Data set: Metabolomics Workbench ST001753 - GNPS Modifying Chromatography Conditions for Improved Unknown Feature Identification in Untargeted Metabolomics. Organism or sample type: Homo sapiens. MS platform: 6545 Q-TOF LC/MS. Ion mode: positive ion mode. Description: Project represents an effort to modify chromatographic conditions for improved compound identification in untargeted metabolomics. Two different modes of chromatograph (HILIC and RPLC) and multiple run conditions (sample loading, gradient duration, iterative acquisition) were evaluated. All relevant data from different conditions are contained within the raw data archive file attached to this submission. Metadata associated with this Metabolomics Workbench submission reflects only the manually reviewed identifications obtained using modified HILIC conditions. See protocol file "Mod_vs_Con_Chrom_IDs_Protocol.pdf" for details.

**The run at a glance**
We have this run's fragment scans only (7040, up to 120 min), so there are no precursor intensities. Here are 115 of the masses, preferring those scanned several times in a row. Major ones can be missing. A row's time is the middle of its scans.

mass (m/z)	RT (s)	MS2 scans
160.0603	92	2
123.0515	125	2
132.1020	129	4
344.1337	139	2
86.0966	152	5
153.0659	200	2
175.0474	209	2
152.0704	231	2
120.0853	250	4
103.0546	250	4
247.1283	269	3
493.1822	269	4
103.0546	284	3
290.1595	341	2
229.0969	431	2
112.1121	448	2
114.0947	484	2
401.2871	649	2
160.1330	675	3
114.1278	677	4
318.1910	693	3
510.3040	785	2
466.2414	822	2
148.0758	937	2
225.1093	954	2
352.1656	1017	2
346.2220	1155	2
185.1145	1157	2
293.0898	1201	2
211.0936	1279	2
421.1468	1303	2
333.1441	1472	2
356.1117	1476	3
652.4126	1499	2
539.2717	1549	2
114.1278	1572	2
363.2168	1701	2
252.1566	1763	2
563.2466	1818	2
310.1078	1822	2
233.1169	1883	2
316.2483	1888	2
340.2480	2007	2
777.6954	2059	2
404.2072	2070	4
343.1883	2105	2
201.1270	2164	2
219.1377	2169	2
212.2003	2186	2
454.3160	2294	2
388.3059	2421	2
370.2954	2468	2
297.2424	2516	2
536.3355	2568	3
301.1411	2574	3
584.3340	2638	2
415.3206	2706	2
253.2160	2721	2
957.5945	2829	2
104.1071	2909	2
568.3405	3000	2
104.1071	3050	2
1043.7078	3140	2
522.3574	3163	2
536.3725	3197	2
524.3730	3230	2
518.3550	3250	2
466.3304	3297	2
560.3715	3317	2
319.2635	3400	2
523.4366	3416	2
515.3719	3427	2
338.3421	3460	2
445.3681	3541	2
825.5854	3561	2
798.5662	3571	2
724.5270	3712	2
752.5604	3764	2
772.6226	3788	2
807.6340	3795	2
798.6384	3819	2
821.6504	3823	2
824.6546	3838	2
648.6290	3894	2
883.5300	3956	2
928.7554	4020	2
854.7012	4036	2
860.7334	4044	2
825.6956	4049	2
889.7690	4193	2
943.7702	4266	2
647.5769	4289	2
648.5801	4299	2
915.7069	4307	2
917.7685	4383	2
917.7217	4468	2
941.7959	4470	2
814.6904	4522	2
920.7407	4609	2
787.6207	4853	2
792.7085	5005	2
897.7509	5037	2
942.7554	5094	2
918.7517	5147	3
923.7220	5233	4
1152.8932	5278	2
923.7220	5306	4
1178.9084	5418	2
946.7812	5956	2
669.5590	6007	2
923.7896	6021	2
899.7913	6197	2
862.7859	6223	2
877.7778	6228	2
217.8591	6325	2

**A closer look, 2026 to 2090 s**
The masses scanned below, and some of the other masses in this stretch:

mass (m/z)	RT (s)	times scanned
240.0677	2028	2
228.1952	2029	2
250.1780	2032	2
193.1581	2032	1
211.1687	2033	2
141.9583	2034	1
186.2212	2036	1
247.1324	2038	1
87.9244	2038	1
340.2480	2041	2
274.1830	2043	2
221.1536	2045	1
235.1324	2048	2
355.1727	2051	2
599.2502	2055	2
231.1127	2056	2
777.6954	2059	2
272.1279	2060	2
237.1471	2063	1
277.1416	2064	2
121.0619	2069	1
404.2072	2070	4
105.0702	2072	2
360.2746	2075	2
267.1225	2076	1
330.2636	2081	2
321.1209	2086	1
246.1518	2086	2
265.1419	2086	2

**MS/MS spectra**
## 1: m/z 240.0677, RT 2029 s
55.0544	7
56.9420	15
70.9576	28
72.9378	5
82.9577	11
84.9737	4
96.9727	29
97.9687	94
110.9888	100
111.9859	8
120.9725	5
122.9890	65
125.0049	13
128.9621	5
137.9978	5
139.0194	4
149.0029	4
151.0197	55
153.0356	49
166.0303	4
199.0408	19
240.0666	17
Reads as iron adduct ion (FeC10H18NO2+).

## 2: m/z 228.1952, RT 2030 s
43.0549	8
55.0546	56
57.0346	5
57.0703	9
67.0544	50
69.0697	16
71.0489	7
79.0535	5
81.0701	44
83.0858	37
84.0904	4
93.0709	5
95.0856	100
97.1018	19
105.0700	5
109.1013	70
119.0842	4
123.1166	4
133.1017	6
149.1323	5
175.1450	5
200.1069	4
Ion formula C13H26NO2+; adduct and structure open.
Peak assignments:
- 43.0549: C3H7+
- 55.0546: C4H7+
- 57.0703: C4H9+
- 67.0544: C5H7+
- 69.0697: C5H9+
- 71.0489: C4H7O+
- 79.0535: C6H7+
- 81.0701: C6H9+
- 83.0858: C6H11+
- 95.0856: C7H11+
- 97.1018: C7H13+
- 105.0700: C8H9+
- 109.1013: C8H13+
- 133.1017: C10H13+
- 149.1323: C11H17+

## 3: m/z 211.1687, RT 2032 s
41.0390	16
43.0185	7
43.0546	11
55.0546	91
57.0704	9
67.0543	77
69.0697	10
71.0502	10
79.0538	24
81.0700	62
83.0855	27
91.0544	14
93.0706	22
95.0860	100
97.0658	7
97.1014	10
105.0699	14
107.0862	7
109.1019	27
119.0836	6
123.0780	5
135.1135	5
Likely the lipid FA 13:1;O (C13H24O3, [M+H-H2O]+).
Peak assignments:
- 41.0390: C3H5+
- 43.0185: C2H3O+
- 43.0546: C3H7+
- 55.0546: C4H7+
- 57.0704: C4H9+
- 67.0543: C5H7+
- 69.0697: C5H9+
- 79.0538: C6H7+
- 81.0700: C6H9+
- 83.0855: C6H11+
- 91.0544: C7H7+
- 93.0706: C7H9+
- 95.0860: C7H11+
- 97.1014: C7H13+
- 105.0699: C8H9+
- 107.0862: C8H11+
- 109.1019: C8H13+

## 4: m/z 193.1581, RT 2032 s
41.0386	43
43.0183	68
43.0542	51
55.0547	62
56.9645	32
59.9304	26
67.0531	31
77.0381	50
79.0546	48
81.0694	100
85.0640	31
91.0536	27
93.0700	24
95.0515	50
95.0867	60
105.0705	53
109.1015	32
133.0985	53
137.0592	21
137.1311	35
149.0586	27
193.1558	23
Appears at about the same time as scan 3, and together they fit one molecule, C13H24O3, as [M+H-H2O]+ there and [M+H-2H2O]+ here. That would make the ion C13H21O+.
Peak assignments:
- 41.0386: C3H5+
- 43.0183: C2H3O+
- 43.0542: C3H7+
- 55.0547: C4H7+
- 77.0381: C6H5+
- 79.0546: C6H7+
- 81.0694: C6H9+
- 85.0640: C5H9O+
- 91.0536: C7H7+
- 93.0700: C7H9+
- 105.0705: C8H9+ (C5H12O lost)
- 109.1015: C8H13+ (C5H8O lost)
Structure candidates for C13H20O [M+H]+, most likely first:
- 1-methyl-6-propan-2-yl-1,2,3,3a,5,7a-hexahydroinden-4-one, CC(C)C1=CC2C(C)CCC2C(=O)C1 15%
- Myrac aldehyde, CC(C)=CCCC1=CCC(C=O)CC1 10%
- 2,4,7-Tridecatrienal, CCCCCC=CCC=CC=CC=O 8%
- none of these 67%

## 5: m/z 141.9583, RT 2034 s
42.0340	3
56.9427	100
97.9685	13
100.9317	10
Likely inorganic or metal-containing ion.

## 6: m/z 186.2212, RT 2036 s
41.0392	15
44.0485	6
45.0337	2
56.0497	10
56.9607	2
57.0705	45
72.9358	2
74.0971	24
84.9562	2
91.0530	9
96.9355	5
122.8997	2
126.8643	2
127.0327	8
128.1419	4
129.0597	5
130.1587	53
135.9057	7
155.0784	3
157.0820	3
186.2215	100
Tentative composition C12H28N+. This spectrum alone may not be enough to confirm it.
Peak assignments:
- 41.0392: C3H5+
- 44.0485: C2H6N+
- 57.0705: C4H9+
- 74.0971: C4H12N+
- 130.1587: C8H20N+ (C4H8 lost)
- 186.2215: precursor

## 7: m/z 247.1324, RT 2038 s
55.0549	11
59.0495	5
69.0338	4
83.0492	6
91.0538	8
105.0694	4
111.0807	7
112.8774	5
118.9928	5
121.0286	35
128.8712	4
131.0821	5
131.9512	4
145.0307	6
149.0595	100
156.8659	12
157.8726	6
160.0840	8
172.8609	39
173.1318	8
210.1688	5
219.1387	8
Ion formula C15H19O3+; adduct and structure open.
Peak assignments:
- 55.0549: C4H7+
- 59.0495: C3H7O+
- 69.0338: C4H5O+
- 83.0492: C5H7O+
- 91.0538: C7H7+
- 105.0694: C8H9+
- 111.0807: C7H11O+
- 121.0286: C7H5O2+
- 149.0595: C9H9O2+ (C6H10O lost)
- 173.1318: C13H17+ (C2H2O3 lost)

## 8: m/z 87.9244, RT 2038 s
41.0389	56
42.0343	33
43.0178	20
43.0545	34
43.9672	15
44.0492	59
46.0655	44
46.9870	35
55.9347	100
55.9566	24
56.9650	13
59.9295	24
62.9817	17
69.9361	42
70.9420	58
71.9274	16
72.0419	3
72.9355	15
Mass differences fit CO to 59.9295.

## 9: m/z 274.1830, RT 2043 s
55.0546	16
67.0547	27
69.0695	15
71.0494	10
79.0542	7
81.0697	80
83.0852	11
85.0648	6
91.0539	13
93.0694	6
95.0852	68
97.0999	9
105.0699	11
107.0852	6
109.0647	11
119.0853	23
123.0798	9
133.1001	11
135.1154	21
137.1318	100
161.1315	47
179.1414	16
Ion formula C14H28NO2S+; adduct and structure open.
Peak assignments:
- 55.0546: C4H7+
- 67.0547: C5H7+
- 69.0695: C5H9+
- 71.0494: C4H7O+
- 79.0542: C6H7+
- 81.0697: C6H9+
- 83.0852: C6H11+
- 85.0648: C5H9O+
- 91.0539: C7H7+
- 93.0694: C7H9+
- 95.0852: C7H11+
- 105.0699: C8H9+
- 107.0852: C8H11+
- 109.0647: C7H9O+
- 119.0853: C9H11+
- 123.0798: C8H11O+
- 133.1001: C10H13+
- 137.1318: C10H17+
- 161.1315: C12H17+

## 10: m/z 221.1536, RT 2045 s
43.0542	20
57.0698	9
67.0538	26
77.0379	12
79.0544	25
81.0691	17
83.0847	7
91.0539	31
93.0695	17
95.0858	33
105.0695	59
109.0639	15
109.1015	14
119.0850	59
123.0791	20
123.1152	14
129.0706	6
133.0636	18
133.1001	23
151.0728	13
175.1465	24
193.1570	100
Ion formula C14H21O2+; adduct and structure open.
Peak assignments:
- 43.0542: C3H7+
- 57.0698: C4H9+
- 67.0538: C5H7+
- 77.0379: C6H5+
- 79.0544: C6H7+
- 81.0691: C6H9+
- 83.0847: C6H11+
- 91.0539: C7H7+
- 93.0695: C7H9+
- 95.0858: C7H11+
- 105.0695: C8H9+
- 109.0639: C7H9O+
- 109.1015: C8H13+
- 119.0850: C9H11+
- 133.0636: C9H9O+ (C5H12O lost)
- 133.1001: C10H13+ (C4H8O2 lost)

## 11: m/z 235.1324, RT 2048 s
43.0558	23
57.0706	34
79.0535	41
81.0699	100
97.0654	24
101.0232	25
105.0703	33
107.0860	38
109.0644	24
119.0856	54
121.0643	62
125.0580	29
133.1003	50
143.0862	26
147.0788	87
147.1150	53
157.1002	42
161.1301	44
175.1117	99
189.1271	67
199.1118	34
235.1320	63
Likely formula C14H18O3 ([M+H]+, ion C14H19O3+).
Peak assignments:
- 57.0706: C4H9+
- 79.0535: C6H7+
- 81.0699: C6H9+
- 97.0654: C6H9O+
- 101.0232: C4H5O3+
- 105.0703: C8H9+
- 107.0860: C8H11+
- 109.0644: C7H9O+
- 119.0856: C9H11+
- 121.0643: C8H9O+
- 133.1003: C10H13+
- 143.0862: C11H11+ (C3H8O3 lost)
- 157.1002: C12H13+ (C2H6O3 lost)
- 175.1117: C12H15O+ (C2H4O2 lost)
- 189.1271: C13H17O+ (CH2O2 lost)
- 199.1118: C14H15O+ (2 H2O lost)
- 235.1320: precursor
Structure candidates for C14H18O3 [M+H]+, most likely first:
- CC1CCC2CC(=O)OC2C2(C)C(=O)C=CC12 17%
- CC1=CCC23OC2(C)CCC2CC(=O)OC2C13 7%
- none of these 76%

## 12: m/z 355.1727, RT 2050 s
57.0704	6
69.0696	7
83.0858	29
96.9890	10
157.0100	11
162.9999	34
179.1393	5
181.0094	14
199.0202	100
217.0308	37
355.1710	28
Likely formula C16H28O7 ([M+Na]+, ion C16H28NaO7+). Class: Organooxygen compounds.
Peak assignments:
- 57.0704: C4H9+
- 69.0696: C5H9+
- 83.0858: C6H11+
- 96.9890: C2H2NaO3+
- 157.0100: C4H6NaO5+
- 179.1393: C10H20NaO+
- 181.0094: C6H6NaO5+
- 199.0202: C6H8NaO6+
- 217.0308: C6H10NaO7+
- 355.1710: precursor
Structure candidates for C16H28O7 [M+Na]+, most likely first:
- CC1CCC(C(C)C)C(OC2OC(C(=O)O)C(O)C(O)C2O)C1 42%
- none of these 58%

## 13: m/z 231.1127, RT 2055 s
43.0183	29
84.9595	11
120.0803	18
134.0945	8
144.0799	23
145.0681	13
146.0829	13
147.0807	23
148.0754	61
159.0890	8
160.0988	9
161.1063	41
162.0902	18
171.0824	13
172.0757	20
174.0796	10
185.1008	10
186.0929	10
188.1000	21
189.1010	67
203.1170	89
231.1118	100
Ion formula C13H15N2O2+; adduct and structure open.
Peak assignments:
- 43.0183: C2H3O+
- 120.0803: C8H10N+
- 144.0799: C10H10N+ (C3H5NO2 lost)
- 146.0829: C9H10N2+•
- 147.0807: C10H11O+ (C3H4N2O lost)
- 148.0754: C9H10NO+ (C4H5NO lost)
- 160.0988: C10H12N2+•
- 161.1063: C10H13N2+ (C3H2O2 lost)
- 162.0902: C10H12NO+ (C3H3NO lost)
- 172.0757: C11H10NO+ (C2H5NO lost)
- 189.1010: C11H13N2O+ (C2H2O lost)
- 203.1170: C12H15N2O+ (CO lost)
- 231.1118: precursor

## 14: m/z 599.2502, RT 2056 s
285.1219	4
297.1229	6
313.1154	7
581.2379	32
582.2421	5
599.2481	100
Likely formula C33H34N4O7 ([M+H]+, ion C33H35N4O7+). Class: Tetrapyrroles and derivatives.
Peak assignments:
- 285.1219: C16H17N2O3+
- 297.1229: C17H17N2O3+
- 313.1154: C14H19NO7+•
- 581.2379: C33H33N4O6+ (H2O lost)
- 599.2481: precursor

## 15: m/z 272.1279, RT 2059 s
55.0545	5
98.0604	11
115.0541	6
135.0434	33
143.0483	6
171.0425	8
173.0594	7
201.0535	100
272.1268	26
[M+H]+, C16H17NO3, c1c(C=CC=CC(=O)N2CCCC2)ccc2c1OCO2, Piperyline [level 2]. Compound class: Benzodioxoles.
Peak assignments:
- 98.0604: C5H8NO+
- 115.0541: C9H7+
- 135.0434: C8H7O2+
- 143.0483: C10H7O+
- 173.0594: C11H9O2+ (C5H9NO lost)
- 201.0535: C12H9O3+ (C4H9N lost)
- 272.1268: precursor

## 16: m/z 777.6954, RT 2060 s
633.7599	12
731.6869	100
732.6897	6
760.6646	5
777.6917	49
Ion formula C47H94NaO6+; adduct and structure open. Class: Carboxylic acids and derivatives.
Peak assignments:
- 731.6869: C46H92NaO4+ (CH2O2 lost)
- 777.6917: precursor

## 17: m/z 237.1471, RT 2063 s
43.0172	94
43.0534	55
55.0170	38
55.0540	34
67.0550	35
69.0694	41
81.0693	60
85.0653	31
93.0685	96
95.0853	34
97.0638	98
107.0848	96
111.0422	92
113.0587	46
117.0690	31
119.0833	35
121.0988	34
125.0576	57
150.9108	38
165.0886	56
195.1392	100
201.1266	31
Mass differences fit 2 H2O to 201.1266. By mass alone: 117.0690 C9H9+, 107.0848 C8H11+, 95.0853 C7H11+, 85.0653 C5H9O+, 81.0693 C6H9+, 69.0694 C5H9+, 55.0540 C4H7+, 55.0170 C3H3O+, 43.0534 C3H7+, 43.0172 C2H3O+.

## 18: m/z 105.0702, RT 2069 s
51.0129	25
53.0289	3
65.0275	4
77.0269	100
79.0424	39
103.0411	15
Tentative composition C8H9+. Possibly formed in the source. Some main peaks are unassigned, so the spectrum may be mixed.

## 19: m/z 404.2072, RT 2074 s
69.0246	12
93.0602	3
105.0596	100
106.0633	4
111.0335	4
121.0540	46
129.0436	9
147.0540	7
Ion formula C22H30NO6+; adduct and structure open. This scan alone may not settle the call. Some main peaks are unassigned, so the spectrum may be mixed.

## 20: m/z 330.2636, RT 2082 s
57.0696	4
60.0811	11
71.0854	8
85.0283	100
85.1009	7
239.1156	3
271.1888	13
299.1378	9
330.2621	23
Lipid: CAR 11:0 (C18H35NO4, [M+H]+). Branching and the place of the chain on the backbone are not determined.
Peak assignments:
- 60.0811: C3H10N+
- 71.0854: C5H11+
- 85.0283: C4H5O2+
- 85.1009: C6H13+
- 271.1888: C15H27O4+ (C3H9N lost)
- 330.2621: precursor

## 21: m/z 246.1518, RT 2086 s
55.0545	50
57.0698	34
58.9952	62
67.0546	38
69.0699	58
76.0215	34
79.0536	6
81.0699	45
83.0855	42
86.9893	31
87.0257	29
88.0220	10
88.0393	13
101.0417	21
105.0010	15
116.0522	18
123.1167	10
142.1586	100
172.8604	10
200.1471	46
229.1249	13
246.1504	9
Ion formula C12H24NO2S+; adduct and structure open. Class: Carboxylic acids and derivatives.
Peak assignments:
- 55.0545: C4H7+
- 57.0698: C4H9+
- 58.9952: C2H3S+
- 67.0546: C5H7+
- 69.0699: C5H9+
- 76.0215: C2H6NS+
- 79.0536: C6H7+
- 81.0699: C6H9+
- 83.0855: C6H11+
- 86.9893: C3H3OS+
- 87.0257: C4H7S+
- 88.0220: C3H6NS+
- 88.0393: C3H6NO2+
- 101.0417: C5H9S+
- 105.0010: C3H5O2S+
- 116.0522: C5H10NS+
- 123.1167: C9H15+
- 142.1586: C9H20N+
- 200.1471: C11H22NS+ (CH2O2 lost)
- 229.1249: C12H21O2S+ (NH3 lost)
- 246.1504: precursor

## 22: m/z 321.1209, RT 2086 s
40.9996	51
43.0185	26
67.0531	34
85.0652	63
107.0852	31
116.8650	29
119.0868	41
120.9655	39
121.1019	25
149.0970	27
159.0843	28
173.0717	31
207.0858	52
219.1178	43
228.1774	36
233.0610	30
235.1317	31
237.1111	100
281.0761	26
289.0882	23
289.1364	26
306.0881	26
By mass alone: 107.0852 C8H11+, 85.0652 C5H9O+.

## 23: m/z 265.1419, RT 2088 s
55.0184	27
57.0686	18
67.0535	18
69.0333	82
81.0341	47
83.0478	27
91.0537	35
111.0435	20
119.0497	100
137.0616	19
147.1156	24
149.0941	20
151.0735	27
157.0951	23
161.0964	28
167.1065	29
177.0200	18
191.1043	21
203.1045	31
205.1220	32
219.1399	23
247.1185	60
Tentative composition C15H21O4+. This spectrum alone may not be enough to confirm it.
Peak assignments:
- 55.0184: C3H3O+
- 67.0535: C5H7+
- 69.0333: C4H5O+
- 81.0341: C5H5O+
- 91.0537: C7H7+
- 111.0435: C6H7O2+
- 119.0497: C8H7O+
- 147.1156: C11H15+
- 161.0964: C11H13O+
- 167.1065: C10H15O2+ (C5H6O2 lost)
- 205.1220: C13H17O2+ (C2H4O2 lost)

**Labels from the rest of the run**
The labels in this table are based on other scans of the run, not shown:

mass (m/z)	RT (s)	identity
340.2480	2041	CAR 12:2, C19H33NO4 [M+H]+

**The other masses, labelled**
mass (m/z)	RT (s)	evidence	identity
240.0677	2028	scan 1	probably an iron adduct ion
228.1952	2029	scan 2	C13H26NO2+
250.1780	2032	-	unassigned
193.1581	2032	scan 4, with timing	probably [M+H-2H2O]+ of the molecule that gives 211.1687 (likely FA 13:1;O)
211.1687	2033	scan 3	likely FA 13:1;O, C13H24O3 [M+H-H2O]+
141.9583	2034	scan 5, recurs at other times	probably an inorganic or metal-containing ion (perhaps background, or a peak's tail)
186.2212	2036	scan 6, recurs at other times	tentatively C12H28N+ (perhaps background, or a peak's tail)
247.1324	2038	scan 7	C15H19O3+
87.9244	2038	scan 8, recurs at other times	unassigned (perhaps background, or a peak's tail)
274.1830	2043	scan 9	C14H28NO2S+
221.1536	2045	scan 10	C14H21O2+
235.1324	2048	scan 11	probably C14H18O3 [M+H]+
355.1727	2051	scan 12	probably C16H28O7 [M+Na]+
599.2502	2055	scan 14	probably C33H34N4O7 [M+H]+
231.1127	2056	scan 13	C13H15N2O2+
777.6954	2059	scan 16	C47H94NaO6+
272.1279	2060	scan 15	putatively Piperyline, C16H17NO3 [M+H]+
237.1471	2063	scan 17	unassigned
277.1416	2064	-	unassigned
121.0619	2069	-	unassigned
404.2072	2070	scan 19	probably C22H30NO6+ (the spectrum may be mixed)
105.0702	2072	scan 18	tentatively C8H9+ (the spectrum may be mixed)
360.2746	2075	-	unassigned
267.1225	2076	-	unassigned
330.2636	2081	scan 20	CAR 11:0, C18H35NO4 [M+H]+
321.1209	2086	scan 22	unassigned
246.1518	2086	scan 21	C12H24NO2S+
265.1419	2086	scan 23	tentatively C15H21O4+

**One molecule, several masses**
- At 2033 s, 2 masses probably come from one molecule, likely FA 13:1;O (C13H24O3): 211.1687 [M+H-H2O]+ and 193.1581 [M+H-2H2O]+.